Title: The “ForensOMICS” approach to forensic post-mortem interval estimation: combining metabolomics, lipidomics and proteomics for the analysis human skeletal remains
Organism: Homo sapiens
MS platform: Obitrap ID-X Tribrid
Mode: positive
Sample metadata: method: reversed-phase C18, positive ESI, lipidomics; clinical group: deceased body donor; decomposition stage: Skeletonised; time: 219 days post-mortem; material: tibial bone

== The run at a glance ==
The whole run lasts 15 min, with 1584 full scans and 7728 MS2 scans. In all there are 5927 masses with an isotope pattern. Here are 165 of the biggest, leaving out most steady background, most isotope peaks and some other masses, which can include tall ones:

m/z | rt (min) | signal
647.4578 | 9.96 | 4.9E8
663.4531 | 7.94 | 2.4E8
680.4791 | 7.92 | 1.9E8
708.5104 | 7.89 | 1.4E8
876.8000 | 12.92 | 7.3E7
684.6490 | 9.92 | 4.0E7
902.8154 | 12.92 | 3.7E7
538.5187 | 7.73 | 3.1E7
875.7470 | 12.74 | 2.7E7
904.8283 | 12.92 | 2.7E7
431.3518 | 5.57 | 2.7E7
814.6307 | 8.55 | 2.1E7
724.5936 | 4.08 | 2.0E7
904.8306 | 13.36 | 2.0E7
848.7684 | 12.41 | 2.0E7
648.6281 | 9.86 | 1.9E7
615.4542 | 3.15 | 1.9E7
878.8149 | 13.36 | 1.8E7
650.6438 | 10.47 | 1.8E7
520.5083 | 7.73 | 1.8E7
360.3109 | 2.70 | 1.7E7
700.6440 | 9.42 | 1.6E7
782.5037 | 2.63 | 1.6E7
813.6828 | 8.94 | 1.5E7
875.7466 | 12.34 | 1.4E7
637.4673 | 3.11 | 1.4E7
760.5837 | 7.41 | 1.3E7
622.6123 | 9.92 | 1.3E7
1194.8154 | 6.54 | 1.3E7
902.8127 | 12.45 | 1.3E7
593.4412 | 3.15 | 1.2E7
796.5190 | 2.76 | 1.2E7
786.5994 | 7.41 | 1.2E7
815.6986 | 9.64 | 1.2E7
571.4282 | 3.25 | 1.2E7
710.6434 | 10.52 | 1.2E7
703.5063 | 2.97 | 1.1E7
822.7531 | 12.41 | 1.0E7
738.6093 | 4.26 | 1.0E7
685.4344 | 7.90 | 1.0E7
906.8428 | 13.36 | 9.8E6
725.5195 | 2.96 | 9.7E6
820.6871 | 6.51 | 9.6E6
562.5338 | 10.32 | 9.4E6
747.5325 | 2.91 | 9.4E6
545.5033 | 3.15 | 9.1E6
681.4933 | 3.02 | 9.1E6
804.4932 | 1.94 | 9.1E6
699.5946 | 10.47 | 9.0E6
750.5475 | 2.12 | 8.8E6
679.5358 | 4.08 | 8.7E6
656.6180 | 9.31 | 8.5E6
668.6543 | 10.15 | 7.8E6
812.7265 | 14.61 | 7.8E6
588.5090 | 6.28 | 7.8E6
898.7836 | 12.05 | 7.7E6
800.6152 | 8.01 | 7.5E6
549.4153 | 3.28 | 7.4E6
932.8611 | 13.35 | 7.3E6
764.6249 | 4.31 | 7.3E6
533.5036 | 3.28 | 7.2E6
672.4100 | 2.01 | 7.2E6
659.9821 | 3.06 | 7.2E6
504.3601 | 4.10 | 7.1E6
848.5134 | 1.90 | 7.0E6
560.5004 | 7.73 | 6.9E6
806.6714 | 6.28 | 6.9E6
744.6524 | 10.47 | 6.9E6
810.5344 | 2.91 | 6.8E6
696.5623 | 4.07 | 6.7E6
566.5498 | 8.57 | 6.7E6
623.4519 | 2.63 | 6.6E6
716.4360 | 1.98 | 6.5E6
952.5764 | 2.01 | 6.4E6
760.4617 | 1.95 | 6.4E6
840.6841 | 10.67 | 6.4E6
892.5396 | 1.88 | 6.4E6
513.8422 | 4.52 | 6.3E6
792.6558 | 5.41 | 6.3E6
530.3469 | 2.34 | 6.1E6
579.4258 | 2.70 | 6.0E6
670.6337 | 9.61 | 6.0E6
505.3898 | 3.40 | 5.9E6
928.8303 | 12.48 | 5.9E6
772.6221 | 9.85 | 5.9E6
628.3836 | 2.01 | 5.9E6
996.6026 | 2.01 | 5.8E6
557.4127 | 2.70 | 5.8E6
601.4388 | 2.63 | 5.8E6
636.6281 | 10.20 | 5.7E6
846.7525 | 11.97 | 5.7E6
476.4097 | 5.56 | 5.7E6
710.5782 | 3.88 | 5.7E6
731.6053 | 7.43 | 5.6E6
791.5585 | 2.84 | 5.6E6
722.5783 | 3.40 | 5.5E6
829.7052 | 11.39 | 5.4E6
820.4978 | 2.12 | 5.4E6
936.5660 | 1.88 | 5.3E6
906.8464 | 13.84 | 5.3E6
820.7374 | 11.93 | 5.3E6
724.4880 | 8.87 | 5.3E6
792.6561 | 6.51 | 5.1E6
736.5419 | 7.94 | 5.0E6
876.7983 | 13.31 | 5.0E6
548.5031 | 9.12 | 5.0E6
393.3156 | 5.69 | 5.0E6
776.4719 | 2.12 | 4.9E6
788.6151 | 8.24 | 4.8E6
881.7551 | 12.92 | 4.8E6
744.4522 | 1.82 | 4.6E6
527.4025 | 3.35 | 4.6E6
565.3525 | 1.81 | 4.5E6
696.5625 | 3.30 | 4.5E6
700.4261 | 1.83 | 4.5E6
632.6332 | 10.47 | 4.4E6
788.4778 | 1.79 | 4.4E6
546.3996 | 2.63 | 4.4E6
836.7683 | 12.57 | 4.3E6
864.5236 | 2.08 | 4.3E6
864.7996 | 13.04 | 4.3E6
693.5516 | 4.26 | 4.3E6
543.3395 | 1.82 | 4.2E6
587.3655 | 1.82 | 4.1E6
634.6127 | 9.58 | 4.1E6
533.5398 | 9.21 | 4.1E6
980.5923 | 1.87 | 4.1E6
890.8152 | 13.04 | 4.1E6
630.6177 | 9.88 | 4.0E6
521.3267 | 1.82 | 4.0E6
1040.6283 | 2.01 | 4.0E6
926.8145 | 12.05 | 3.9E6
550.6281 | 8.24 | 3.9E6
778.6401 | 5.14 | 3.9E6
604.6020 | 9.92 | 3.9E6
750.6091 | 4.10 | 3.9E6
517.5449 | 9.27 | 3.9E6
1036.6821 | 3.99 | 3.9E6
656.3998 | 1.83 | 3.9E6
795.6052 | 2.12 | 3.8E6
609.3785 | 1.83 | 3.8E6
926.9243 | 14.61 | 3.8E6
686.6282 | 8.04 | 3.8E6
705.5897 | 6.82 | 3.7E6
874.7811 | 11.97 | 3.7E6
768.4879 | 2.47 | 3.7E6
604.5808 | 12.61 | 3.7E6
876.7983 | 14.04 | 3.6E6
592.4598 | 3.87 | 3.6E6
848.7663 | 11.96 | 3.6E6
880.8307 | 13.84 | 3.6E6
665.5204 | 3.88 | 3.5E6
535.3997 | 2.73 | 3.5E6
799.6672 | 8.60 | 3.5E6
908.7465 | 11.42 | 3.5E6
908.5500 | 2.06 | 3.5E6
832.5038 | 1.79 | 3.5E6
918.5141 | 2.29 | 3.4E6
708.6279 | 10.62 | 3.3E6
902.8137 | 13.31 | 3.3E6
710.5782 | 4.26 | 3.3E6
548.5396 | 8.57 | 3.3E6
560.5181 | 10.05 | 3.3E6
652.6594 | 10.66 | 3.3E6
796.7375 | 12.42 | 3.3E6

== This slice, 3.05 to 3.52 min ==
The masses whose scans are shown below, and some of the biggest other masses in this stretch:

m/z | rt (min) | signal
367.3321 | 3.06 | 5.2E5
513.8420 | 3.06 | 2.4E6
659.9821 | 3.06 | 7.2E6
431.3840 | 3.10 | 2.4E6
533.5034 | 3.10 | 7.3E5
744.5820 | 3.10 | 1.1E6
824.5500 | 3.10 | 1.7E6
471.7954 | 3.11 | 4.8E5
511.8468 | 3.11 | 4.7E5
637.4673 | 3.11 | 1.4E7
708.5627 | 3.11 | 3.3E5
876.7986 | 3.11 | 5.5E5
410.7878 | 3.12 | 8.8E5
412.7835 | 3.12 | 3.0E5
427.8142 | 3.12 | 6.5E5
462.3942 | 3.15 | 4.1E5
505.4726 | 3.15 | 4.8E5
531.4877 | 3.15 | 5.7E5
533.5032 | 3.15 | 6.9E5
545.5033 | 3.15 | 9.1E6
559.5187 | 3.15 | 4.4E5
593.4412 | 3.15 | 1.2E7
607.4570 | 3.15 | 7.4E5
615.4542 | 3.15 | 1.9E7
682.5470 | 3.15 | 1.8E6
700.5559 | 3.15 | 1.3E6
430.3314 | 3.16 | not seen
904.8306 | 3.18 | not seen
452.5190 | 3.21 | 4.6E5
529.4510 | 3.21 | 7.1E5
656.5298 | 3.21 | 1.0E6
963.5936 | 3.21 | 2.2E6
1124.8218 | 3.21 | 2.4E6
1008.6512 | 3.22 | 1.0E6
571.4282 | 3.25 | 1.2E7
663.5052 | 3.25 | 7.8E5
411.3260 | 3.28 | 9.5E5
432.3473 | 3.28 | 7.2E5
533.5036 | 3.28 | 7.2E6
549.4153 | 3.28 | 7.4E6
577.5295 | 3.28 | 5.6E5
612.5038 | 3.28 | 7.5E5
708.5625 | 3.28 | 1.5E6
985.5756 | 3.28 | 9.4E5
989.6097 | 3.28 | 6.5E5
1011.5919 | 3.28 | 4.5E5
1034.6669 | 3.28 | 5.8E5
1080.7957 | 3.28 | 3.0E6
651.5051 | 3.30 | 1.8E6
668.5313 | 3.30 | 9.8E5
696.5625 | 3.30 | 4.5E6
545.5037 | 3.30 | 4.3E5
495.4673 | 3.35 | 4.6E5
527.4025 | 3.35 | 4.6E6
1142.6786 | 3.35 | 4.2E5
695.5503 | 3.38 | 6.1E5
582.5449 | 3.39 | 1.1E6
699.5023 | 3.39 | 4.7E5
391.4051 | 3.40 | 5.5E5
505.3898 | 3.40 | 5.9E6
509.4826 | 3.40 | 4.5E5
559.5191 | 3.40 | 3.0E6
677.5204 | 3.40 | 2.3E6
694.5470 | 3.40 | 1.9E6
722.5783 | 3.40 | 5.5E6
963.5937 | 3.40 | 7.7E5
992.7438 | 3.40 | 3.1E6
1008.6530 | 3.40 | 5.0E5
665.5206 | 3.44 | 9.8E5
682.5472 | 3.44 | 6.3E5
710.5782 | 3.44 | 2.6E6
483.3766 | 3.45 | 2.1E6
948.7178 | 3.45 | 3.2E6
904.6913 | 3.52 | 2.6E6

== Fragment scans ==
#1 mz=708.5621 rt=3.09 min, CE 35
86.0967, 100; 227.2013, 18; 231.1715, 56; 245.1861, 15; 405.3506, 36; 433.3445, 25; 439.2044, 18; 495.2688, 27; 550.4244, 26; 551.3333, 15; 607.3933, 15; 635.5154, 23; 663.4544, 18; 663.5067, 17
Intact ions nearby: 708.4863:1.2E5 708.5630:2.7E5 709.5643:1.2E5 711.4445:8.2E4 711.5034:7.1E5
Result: Low-mass fragments fit 86.0967 C5H12N+. Possible markers: 86.0967 (leucine or isoleucine immonium). Formula: undetermined. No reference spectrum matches.

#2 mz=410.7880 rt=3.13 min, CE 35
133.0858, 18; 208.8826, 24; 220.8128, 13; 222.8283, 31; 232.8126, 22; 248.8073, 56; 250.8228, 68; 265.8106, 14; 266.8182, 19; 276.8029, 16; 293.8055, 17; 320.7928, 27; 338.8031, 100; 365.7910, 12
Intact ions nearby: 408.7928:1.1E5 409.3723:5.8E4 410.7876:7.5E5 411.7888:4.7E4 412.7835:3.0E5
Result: Likely inorganic or metal-containing ion.

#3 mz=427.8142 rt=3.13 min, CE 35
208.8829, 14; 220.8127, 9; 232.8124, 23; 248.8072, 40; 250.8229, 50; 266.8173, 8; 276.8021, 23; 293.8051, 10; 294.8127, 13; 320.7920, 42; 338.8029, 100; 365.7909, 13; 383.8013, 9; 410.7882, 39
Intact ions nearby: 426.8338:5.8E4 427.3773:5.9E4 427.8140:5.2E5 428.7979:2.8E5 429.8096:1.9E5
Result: Likely inorganic or metal-containing ion.

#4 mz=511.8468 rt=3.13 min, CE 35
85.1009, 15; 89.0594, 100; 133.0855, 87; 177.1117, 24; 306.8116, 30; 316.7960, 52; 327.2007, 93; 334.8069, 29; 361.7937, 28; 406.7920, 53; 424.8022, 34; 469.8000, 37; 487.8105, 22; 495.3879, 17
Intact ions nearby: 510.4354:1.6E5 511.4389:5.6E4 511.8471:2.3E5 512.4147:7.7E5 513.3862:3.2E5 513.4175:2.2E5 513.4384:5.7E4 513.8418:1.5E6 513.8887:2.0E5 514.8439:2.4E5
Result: Precursor loses C3H6 to 469.8000. Low-mass fragments fit 89.0594 C4H9O2+, 85.1009 C6H13+. Possible markers: 89.0594 (polyethylene glycol unit). Formula: undetermined. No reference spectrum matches. The spectrum may be mixed.

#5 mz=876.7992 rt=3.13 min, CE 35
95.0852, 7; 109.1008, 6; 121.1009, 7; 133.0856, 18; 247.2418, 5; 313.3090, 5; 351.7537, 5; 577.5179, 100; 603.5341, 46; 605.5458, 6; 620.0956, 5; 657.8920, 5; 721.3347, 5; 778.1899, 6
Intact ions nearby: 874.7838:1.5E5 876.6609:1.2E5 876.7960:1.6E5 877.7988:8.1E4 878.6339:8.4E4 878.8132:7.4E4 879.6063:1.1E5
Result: [M+NH4]+ of TG 52:2, C55H102O6 (rule-based lipid annotation).
Peak assignments:
  95.0852: C7H11+
  109.1008: C8H13+
  121.1009: C9H13+
  247.2418: C18H31+
  313.3090: C20H41O2+
  577.5179: C37H69O4+
  603.5341: C39H71O4+

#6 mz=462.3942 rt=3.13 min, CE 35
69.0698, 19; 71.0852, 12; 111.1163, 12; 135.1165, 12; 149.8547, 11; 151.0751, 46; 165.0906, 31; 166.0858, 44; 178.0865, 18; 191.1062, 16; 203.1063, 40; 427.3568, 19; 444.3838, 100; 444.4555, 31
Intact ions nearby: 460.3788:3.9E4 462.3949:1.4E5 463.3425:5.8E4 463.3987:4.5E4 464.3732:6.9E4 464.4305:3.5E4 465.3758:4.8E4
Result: Ion formula probably C29H52NO3+.
Peak assignments:
  69.0698: C5H9+
  71.0852: C5H11+
  111.1163: C8H15+
  135.1165: C10H15+
  151.0751: C9H11O2+
  165.0906: C10H13O2+
  166.0858: C9H12NO2+
  178.0865: C10H12NO2+
  191.1062: C12H15O2+
  203.1063: C13H15O2+
  427.3568: C29H47O2+ (loss of H2O + NH3)
  444.3838: C29H50NO2+ (loss of H2O)

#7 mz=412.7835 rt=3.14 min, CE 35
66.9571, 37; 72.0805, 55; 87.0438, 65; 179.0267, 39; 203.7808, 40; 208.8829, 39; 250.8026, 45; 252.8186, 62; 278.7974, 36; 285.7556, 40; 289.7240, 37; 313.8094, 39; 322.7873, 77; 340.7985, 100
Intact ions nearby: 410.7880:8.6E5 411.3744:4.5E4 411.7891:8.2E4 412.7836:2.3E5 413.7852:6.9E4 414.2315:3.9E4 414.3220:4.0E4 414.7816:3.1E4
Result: Likely inorganic or metal-containing ion.

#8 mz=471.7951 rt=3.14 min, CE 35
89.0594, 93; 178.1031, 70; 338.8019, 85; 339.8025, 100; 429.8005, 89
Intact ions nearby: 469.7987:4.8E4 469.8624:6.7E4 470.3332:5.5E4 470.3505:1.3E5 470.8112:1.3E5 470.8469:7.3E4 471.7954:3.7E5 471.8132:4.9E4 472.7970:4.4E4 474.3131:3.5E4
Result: Likely inorganic or metal-containing ion.

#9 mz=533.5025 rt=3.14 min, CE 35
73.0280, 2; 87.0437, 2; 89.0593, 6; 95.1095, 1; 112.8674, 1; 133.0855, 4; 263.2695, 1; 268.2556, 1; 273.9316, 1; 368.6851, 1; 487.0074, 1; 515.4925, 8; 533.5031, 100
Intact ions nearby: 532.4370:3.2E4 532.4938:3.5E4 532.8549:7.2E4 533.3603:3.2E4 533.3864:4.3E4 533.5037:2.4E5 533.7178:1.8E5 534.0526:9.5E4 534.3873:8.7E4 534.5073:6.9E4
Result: Ion formula probably C34H65N2O2+. This scan alone may not settle the call. The spectrum may be mixed.
Peak assignments:
  73.0280: C3H5O2+
  87.0437: C4H7O2+
  515.4925: C34H63N2O+ (loss of H2O)
  533.5031: C34H65N2O2+ precursor

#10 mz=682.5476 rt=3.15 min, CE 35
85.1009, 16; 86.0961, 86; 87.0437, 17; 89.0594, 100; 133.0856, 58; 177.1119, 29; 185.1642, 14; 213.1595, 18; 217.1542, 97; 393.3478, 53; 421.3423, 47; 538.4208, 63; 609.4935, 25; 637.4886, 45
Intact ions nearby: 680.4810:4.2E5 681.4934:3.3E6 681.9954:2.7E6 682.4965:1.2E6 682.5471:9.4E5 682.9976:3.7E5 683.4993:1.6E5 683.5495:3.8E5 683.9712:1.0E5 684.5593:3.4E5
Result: Ion formula probably C37H72N5O6+. The call may need more than this one scan. The spectrum may be mixed.
Peak assignments:
  85.1009: C6H13+
  86.0961: C5H12N+
  87.0437: C4H7O2+
  185.1642: C10H21N2O+
  213.1595: C11H21N2O2+
  217.1542: C10H21N2O3+
  393.3478: C24H45N2O2+
  421.3423: C25H45N2O3+
  538.4208: C30H56N3O5+
  609.4935: C34H65N4O5+ (loss of C3H7NO)
  637.4886: C35H65N4O6+ (loss of C2H7N)

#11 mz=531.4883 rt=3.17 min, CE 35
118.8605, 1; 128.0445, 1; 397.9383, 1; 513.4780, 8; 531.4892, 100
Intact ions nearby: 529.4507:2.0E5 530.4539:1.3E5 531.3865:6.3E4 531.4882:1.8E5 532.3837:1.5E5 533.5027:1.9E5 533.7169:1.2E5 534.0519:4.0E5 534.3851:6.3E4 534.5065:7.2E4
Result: Ion formula probably C34H63N2O2+. This scan alone may not settle the call.
Peak assignments:
  513.4780: C34H61N2O+ (loss of H2O)
  531.4892: C34H63N2O2+ precursor

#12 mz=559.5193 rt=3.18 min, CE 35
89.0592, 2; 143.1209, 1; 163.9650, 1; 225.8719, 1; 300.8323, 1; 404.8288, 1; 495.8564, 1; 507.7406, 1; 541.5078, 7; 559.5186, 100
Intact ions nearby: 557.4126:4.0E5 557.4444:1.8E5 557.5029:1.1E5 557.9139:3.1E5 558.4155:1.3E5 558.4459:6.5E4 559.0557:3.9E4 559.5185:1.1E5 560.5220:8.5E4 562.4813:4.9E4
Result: Ion formula probably C36H67N2O2+.
Candidates for C36H66N2O2 [M+H]+, with the chance of each:
  0.11 CC(C)(C)C1CC(C=NC2CCCCC2N=CC2CC(C(C)(C)C)CC(C(C)(C)C)C2O)C(O)C(C(C)(C)C)C1
  0.89 something else
Peak assignments:
  541.5078: C36H65N2O+ (loss of H2O)
  559.5186: C36H67N2O2+ precursor

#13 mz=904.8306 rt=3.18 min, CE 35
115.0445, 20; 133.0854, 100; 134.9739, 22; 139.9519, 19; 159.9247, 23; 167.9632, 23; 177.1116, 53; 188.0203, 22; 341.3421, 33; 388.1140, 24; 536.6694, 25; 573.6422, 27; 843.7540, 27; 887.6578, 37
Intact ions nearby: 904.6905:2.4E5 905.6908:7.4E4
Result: Likely formula C57H106O6 ([M+NH4]+, ion C57H110NO6+).

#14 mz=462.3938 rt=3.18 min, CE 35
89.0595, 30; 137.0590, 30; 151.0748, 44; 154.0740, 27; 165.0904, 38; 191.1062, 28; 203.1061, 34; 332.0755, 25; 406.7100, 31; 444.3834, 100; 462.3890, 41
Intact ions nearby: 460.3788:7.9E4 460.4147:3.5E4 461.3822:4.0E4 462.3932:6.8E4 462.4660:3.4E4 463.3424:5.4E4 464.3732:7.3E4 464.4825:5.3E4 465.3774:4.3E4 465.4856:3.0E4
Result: Ion formula probably C29H52NO3+.
Peak assignments:
  137.0590: C8H9O2+
  151.0748: C9H11O2+
  165.0904: C10H13O2+
  191.1062: C12H15O2+
  203.1061: C13H15O2+
  444.3834: C29H50NO2+ (loss of H2O)
  462.3890: C29H52NO3+ precursor

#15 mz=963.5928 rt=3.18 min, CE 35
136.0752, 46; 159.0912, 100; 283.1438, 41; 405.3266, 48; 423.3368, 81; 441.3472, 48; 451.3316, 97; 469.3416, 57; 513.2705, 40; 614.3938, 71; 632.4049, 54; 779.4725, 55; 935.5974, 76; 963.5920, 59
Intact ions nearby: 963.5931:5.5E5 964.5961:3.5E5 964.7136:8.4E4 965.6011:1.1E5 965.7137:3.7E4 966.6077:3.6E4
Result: Precursor loses CO to 935.5974. Low-mass fragments fit 159.0912 C10H11N2+, 136.0752 C8H10NO+. Possible markers: 159.0912 (tryptophan immonium), 136.0752 (tyrosine immonium). Formula: undetermined. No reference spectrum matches.

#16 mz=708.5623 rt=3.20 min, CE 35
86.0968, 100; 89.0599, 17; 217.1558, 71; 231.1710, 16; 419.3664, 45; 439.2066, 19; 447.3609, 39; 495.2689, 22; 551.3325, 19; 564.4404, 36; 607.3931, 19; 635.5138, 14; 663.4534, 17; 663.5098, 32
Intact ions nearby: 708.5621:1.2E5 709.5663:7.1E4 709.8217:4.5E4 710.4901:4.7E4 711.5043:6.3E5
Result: Low-mass fragments fit 89.0599 C4H9O2+, 86.0968 C5H12N+. Possible markers: 89.0599 (polyethylene glycol unit), 86.0968 (leucine or isoleucine immonium). Formula: undetermined. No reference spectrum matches.

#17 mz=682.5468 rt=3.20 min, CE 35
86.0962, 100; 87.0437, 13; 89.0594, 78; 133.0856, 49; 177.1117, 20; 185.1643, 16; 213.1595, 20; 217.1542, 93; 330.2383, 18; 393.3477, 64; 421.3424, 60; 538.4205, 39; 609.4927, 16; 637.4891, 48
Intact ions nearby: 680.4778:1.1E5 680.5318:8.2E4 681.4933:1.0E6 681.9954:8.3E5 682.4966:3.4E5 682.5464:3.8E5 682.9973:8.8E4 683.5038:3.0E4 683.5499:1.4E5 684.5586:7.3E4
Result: Ion formula probably C37H72N5O6+. The call may need more than this one scan. The spectrum may be mixed.
Peak assignments:
  86.0962: C5H12N+
  87.0437: C4H7O2+
  185.1643: C10H21N2O+
  213.1595: C11H21N2O2+
  217.1542: C10H21N2O3+
  330.2383: C16H32N3O4+
  393.3477: C24H45N2O2+
  421.3424: C25H45N2O3+
  538.4205: C30H56N3O5+
  609.4927: C34H65N4O5+ (loss of C3H7NO)
  637.4891: C35H65N4O6+ (loss of C2H7N)

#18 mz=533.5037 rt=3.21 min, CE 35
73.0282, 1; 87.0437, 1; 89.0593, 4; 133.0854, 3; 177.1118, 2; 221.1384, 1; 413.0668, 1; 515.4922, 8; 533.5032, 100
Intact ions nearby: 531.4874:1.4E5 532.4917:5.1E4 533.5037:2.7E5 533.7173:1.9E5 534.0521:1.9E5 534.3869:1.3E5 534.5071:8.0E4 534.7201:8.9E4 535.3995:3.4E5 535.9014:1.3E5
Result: Ion formula probably C34H65N2O2+. This scan alone may not settle the call. The spectrum may be mixed.
Peak assignments:
  73.0282: C3H5O2+
  87.0437: C4H7O2+
  515.4922: C34H63N2O+ (loss of H2O)
  533.5032: C34H65N2O2+ precursor

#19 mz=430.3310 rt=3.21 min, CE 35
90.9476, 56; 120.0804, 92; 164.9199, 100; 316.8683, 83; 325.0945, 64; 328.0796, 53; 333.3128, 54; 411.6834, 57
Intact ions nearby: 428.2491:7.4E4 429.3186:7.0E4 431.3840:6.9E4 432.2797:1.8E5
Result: Ion formula probably C27H44NO3+. Some main peaks are unassigned, so the spectrum may be mixed.

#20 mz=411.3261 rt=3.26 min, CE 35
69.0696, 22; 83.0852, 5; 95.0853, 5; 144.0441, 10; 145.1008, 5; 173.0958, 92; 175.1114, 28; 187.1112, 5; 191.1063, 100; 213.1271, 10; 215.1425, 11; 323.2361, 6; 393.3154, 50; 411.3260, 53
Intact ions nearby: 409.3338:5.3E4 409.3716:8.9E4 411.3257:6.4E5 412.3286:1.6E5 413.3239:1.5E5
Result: Ion formula C28H43O2+; adduct and structure open.
Peak assignments:
  69.0696: C5H9+
  83.0852: C6H11+
  95.0853: C7H11+
  145.1008: C11H13+
  173.0958: C12H13O+
  175.1114: C12H15O+
  187.1112: C13H15O+
  191.1063: C12H15O2+
  213.1271: C15H17O+
  215.1425: C15H19O+
  323.2361: C23H31O+ (loss of C5H12O)
  393.3154: C28H41O+ (loss of H2O)
  411.3260: C28H43O2+ precursor

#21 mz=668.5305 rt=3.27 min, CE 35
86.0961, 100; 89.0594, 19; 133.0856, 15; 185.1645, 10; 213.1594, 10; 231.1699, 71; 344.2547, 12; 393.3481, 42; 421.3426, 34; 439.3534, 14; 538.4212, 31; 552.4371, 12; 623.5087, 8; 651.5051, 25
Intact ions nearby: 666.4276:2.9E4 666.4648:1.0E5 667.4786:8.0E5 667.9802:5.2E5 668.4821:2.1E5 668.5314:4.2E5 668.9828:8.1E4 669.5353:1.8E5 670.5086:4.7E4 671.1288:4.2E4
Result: Likely formula C36H66N4O6 ([M+NH4]+, ion C36H70N5O6+). Class: Peptidomimetics.
Peak assignments:
  86.0961: C5H12N+
  185.1645: C10H21N2O+
  213.1594: C11H21N2O2+
  231.1699: C11H23N2O3+
  421.3426: C25H45N2O3+
  439.3534: C25H47N2O4+
  623.5087: C35H67N4O5+ (loss of CH3NO)
  651.5051: C36H67N4O6+ (loss of NH3)

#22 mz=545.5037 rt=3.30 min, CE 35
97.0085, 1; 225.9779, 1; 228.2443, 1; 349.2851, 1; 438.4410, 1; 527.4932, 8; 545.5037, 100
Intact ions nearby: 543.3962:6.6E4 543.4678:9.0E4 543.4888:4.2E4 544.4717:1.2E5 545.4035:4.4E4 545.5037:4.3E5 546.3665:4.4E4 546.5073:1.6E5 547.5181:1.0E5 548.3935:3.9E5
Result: Formula only (level 4): C35H64N2O2, [M+H]+.
Peak assignments:
  349.2851: C21H37N2O2+
  527.4932: C35H63N2O+ (loss of H2O)
  545.5037: C35H65N2O2+ precursor

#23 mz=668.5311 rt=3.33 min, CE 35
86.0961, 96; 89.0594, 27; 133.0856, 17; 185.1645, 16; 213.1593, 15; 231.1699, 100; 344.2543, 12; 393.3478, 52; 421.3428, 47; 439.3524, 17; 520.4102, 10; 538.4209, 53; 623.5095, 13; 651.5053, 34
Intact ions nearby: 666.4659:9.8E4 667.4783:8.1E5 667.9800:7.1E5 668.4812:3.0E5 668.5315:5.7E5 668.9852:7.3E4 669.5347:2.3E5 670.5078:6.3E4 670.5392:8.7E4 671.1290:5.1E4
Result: Likely formula C36H66N4O6 ([M+NH4]+, ion C36H70N5O6+).
Peak assignments:
  86.0961: C5H12N+
  185.1645: C10H21N2O+
  213.1593: C11H21N2O2+
  231.1699: C11H23N2O3+
  344.2543: C17H34N3O4+
  393.3478: C24H45N2O2+
  421.3428: C25H45N2O3+
  439.3524: C25H47N2O4+
  520.4102: C30H54N3O4+
  538.4209: C30H56N3O5+
  623.5095: C35H67N4O5+ (loss of CH3NO)
  651.5053: C36H67N4O6+ (loss of NH3)

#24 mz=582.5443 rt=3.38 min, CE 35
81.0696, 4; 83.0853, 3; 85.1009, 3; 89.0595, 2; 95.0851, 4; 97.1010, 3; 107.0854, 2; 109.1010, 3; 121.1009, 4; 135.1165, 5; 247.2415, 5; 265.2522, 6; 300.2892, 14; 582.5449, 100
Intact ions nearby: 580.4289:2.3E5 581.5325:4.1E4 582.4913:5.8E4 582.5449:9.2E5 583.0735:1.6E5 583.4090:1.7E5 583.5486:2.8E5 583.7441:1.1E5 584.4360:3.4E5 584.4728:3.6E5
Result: Ion formula probably C36H72NO4+.
Peak assignments:
  81.0696: C6H9+
  83.0853: C6H11+
  85.1009: C6H13+
  95.0851: C7H11+
  97.1010: C7H13+
  107.0854: C8H11+
  109.1010: C8H13+
  121.1009: C9H13+
  135.1165: C10H15+
  247.2415: C18H31+
  265.2522: C18H33O+
  300.2892: C18H38NO2+
  582.5449: C36H72NO4+ precursor

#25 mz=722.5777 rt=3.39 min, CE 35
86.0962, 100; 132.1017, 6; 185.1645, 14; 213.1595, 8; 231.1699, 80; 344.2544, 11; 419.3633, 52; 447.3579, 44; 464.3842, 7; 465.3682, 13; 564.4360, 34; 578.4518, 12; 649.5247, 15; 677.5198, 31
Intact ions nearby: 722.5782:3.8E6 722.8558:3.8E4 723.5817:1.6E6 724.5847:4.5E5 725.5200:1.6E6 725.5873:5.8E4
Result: Precursor loses C2H7N to 677.5198. Low-mass fragments fit 132.1017 C6H14NO2+, 86.0962 C5H12N+. Possible markers: 86.0962 (leucine or isoleucine immonium). Formula: undetermined. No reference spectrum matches.

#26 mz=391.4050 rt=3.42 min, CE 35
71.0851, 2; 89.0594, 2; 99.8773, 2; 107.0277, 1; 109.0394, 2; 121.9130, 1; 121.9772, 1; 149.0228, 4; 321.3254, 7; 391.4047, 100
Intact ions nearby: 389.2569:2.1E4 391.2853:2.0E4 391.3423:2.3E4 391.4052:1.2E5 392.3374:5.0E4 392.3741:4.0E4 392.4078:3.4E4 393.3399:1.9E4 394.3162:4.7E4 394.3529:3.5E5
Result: Low-mass fragments fit 109.0394 C5H5N2O+, 89.0594 C4H9O2+, 71.0851 C5H11+. Possible markers: 89.0594 (polyethylene glycol unit). Formula: undetermined. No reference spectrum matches.

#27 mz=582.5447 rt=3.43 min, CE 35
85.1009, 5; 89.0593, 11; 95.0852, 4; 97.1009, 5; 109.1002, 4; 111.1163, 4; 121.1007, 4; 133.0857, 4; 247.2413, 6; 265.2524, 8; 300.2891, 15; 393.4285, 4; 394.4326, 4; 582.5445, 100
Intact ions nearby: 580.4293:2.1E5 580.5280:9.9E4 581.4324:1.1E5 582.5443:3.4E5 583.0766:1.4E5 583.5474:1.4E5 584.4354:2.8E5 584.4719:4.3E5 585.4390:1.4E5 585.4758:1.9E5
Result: Ion formula probably C36H72NO4+.
Peak assignments:
  85.1009: C6H13+
  95.0852: C7H11+
  97.1009: C7H13+
  109.1002: C8H13+
  111.1163: C8H15+
  121.1007: C9H13+
  247.2413: C18H31+
  265.2524: C18H33O+
  300.2891: C18H38NO2+
  582.5445: C36H72NO4+ precursor

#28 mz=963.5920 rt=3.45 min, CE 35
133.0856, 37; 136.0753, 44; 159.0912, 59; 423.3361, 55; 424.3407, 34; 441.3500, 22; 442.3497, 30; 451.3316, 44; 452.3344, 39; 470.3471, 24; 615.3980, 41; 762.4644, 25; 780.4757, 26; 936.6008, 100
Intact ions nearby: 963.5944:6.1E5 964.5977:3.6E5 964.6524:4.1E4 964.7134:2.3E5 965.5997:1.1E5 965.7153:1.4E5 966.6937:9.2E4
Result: Low-mass fragments fit 159.0912 C10H11N2+, 136.0753 C8H10NO+. Possible markers: 159.0912 (tryptophan immonium), 136.0753 (tyrosine immonium). Formula: undetermined. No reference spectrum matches.

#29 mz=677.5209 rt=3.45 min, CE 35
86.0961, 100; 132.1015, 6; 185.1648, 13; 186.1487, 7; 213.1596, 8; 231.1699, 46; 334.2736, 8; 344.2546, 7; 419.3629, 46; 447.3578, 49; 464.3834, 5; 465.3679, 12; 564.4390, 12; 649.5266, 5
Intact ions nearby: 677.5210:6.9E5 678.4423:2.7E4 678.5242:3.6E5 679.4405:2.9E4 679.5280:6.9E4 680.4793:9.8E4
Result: Low-mass fragments fit 132.1015 C6H14NO2+, 86.0961 C5H12N+. Possible markers: 86.0961 (leucine or isoleucine immonium). Formula: undetermined. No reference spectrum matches.

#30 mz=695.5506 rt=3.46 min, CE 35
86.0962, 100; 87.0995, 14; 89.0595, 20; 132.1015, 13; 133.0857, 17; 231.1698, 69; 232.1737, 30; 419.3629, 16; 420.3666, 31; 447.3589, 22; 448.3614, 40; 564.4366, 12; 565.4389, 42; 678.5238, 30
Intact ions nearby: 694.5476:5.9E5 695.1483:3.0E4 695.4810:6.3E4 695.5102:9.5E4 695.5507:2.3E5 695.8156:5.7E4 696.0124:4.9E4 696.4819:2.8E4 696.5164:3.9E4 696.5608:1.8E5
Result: Precursor loses NH3 to 678.5238. Low-mass fragments fit 132.1015 C6H14NO2+, 89.0595 C4H9O2+, 86.0962 C5H12N+. Possible markers: 89.0595 (polyethylene glycol unit), 86.0962 (leucine or isoleucine immonium). Formula: undetermined. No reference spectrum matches. The spectrum may be mixed.

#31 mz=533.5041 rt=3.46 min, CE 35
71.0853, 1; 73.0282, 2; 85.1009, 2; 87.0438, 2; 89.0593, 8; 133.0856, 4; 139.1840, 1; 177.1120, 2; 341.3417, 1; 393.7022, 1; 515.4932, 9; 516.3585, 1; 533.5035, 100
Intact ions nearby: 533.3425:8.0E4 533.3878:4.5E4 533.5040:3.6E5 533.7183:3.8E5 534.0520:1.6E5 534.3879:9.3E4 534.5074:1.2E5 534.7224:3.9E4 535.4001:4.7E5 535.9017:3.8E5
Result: Ion formula probably C34H65N2O2+. This scan alone may not settle the call. The spectrum may be mixed.
Peak assignments:
  71.0853: C5H11+
  73.0282: C3H5O2+
  85.1009: C6H13+
  87.0438: C4H7O2+
  341.3417: C22H45O2+
  515.4932: C34H63N2O+ (loss of H2O)
  533.5035: C34H65N2O2+ precursor

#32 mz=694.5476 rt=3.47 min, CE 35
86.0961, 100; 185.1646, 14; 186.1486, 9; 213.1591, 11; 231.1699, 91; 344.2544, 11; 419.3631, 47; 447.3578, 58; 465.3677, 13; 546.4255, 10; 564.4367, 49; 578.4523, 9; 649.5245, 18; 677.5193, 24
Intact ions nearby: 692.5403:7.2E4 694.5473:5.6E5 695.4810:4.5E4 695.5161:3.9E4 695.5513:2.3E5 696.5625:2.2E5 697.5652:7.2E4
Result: Precursor loses NH3 to 677.5193, CH3NO to 649.5245. Low-mass fragments fit 86.0961 C5H12N+. Possible markers: 86.0961 (leucine or isoleucine immonium). Formula candidates: C41H73N3NaO4+ 0.08. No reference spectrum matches.

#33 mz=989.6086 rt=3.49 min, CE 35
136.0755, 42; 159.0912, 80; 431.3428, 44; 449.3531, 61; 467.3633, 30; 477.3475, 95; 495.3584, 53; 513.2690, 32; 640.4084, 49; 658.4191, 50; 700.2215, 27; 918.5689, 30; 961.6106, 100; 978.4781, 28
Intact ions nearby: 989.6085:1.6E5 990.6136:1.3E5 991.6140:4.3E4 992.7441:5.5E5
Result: Precursor loses CO to 961.6106. Low-mass fragments fit 159.0912 C10H11N2+, 136.0755 C8H10NO+. Possible markers: 159.0912 (tryptophan immonium), 136.0755 (tyrosine immonium). Formula: undetermined. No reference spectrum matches.

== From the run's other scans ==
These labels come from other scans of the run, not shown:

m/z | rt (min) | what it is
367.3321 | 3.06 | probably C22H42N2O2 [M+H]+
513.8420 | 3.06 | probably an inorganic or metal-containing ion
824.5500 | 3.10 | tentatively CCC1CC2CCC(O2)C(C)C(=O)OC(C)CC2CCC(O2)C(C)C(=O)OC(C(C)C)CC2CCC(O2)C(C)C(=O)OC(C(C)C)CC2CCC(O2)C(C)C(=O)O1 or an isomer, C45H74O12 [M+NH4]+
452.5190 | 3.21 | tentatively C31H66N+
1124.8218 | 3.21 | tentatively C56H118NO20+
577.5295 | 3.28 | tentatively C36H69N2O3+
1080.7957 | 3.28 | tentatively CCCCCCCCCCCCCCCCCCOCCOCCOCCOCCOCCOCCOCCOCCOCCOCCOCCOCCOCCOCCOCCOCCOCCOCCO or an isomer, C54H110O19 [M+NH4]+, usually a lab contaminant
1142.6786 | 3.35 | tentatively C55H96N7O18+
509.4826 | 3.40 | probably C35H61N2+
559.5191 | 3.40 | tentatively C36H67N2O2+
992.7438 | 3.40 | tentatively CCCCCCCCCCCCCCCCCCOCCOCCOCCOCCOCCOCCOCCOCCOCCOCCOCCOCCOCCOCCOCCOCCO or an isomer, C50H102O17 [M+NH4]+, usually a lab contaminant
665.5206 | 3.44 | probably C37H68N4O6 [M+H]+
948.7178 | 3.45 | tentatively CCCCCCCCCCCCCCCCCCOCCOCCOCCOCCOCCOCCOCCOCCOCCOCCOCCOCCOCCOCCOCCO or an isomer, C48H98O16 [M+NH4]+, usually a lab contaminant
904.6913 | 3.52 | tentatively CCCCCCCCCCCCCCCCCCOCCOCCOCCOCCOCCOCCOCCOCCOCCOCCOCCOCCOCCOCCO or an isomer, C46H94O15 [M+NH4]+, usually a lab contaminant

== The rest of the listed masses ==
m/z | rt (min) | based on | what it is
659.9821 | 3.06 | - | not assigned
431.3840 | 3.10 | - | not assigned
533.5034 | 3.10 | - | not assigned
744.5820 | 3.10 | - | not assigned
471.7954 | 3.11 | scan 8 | probably an inorganic or metal-containing ion
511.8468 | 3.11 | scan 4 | not assigned
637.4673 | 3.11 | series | likely a PEG-type polymer or detergent, in a series with steps of C2H4O
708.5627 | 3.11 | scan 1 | not assigned
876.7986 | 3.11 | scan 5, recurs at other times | TG 52:2, C55H102O6 [M+NH4]+ (perhaps background, or a peak's tail)
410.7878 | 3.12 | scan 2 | probably an inorganic or metal-containing ion
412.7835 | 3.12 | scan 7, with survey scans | probably an isotope peak of 410.7878
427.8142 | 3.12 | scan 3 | probably an inorganic or metal-containing ion
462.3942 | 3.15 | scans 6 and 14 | tentatively C29H52NO3+
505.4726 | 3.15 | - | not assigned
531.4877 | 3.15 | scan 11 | tentatively C34H63N2O2+
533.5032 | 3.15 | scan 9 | tentatively C34H65N2O2+ (the spectrum may be mixed)
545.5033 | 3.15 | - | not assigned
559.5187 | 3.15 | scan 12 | tentatively C36H67N2O2+
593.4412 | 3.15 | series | likely a PEG-type polymer or detergent, in a series with steps of C2H4O
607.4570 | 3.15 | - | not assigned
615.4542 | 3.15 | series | likely a PEG-type polymer or detergent, in a series with steps of C2H4O
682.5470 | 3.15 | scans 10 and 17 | tentatively C37H72N5O6+ (the spectrum may be mixed)
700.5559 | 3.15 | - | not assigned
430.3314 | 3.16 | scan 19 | tentatively C27H44NO3+ (the spectrum may be mixed) (not in the survey scan, so doubtful)
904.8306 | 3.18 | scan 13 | probably C57H106O6 [M+NH4]+ (not in the survey scan, so doubtful)
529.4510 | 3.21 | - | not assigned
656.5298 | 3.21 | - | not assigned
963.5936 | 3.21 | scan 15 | not assigned
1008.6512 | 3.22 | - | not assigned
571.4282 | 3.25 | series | likely a PEG-type polymer or detergent, in a series with steps of C2H4O
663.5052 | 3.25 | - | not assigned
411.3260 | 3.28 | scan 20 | C28H43O2+
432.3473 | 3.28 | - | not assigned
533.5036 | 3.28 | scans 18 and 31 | tentatively C34H65N2O2+ (the spectrum may be mixed)
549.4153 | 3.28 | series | likely a PEG-type polymer or detergent, in a series with steps of C2H4O
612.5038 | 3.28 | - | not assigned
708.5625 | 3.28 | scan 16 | not assigned
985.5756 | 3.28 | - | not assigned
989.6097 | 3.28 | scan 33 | not assigned
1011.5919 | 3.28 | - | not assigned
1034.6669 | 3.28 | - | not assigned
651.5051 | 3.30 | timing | probably [M+H]+ of the molecule that gives 668.5313 (C36H66N4O6)
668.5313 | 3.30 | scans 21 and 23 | probably C36H66N4O6 [M+NH4]+
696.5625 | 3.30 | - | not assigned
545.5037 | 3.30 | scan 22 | probably C35H64N2O2 [M+H]+
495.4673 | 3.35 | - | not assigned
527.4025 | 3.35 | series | likely a PEG-type polymer or detergent, in a series with steps of C2H4O
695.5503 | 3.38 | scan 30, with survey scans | probably an isotope peak of 694.5470
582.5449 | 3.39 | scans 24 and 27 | tentatively C36H72NO4+
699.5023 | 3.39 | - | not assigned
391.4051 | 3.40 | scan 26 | not assigned
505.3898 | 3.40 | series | likely a PEG-type polymer or detergent, in a series with steps of C2H4O
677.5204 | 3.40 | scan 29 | not assigned
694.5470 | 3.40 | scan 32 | not assigned
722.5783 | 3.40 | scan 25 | not assigned
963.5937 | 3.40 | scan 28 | not assigned
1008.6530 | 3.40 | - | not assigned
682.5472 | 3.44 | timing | probably [M+NH4]+ of the molecule that gives 665.5206 (C37H68N4O6)
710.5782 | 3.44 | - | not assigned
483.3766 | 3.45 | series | likely a PEG-type polymer or detergent, in a series with steps of C2H4O

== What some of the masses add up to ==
- At 3.30 min, 2 masses probably come from one molecule, C36H66N4O6: 668.5313 [M+NH4]+ and 651.5051 [M+H]+.
- At 3.44 min, 2 masses probably come from one molecule, C37H68N4O6: 665.5206 [M+H]+ and 682.5472 [M+NH4]+.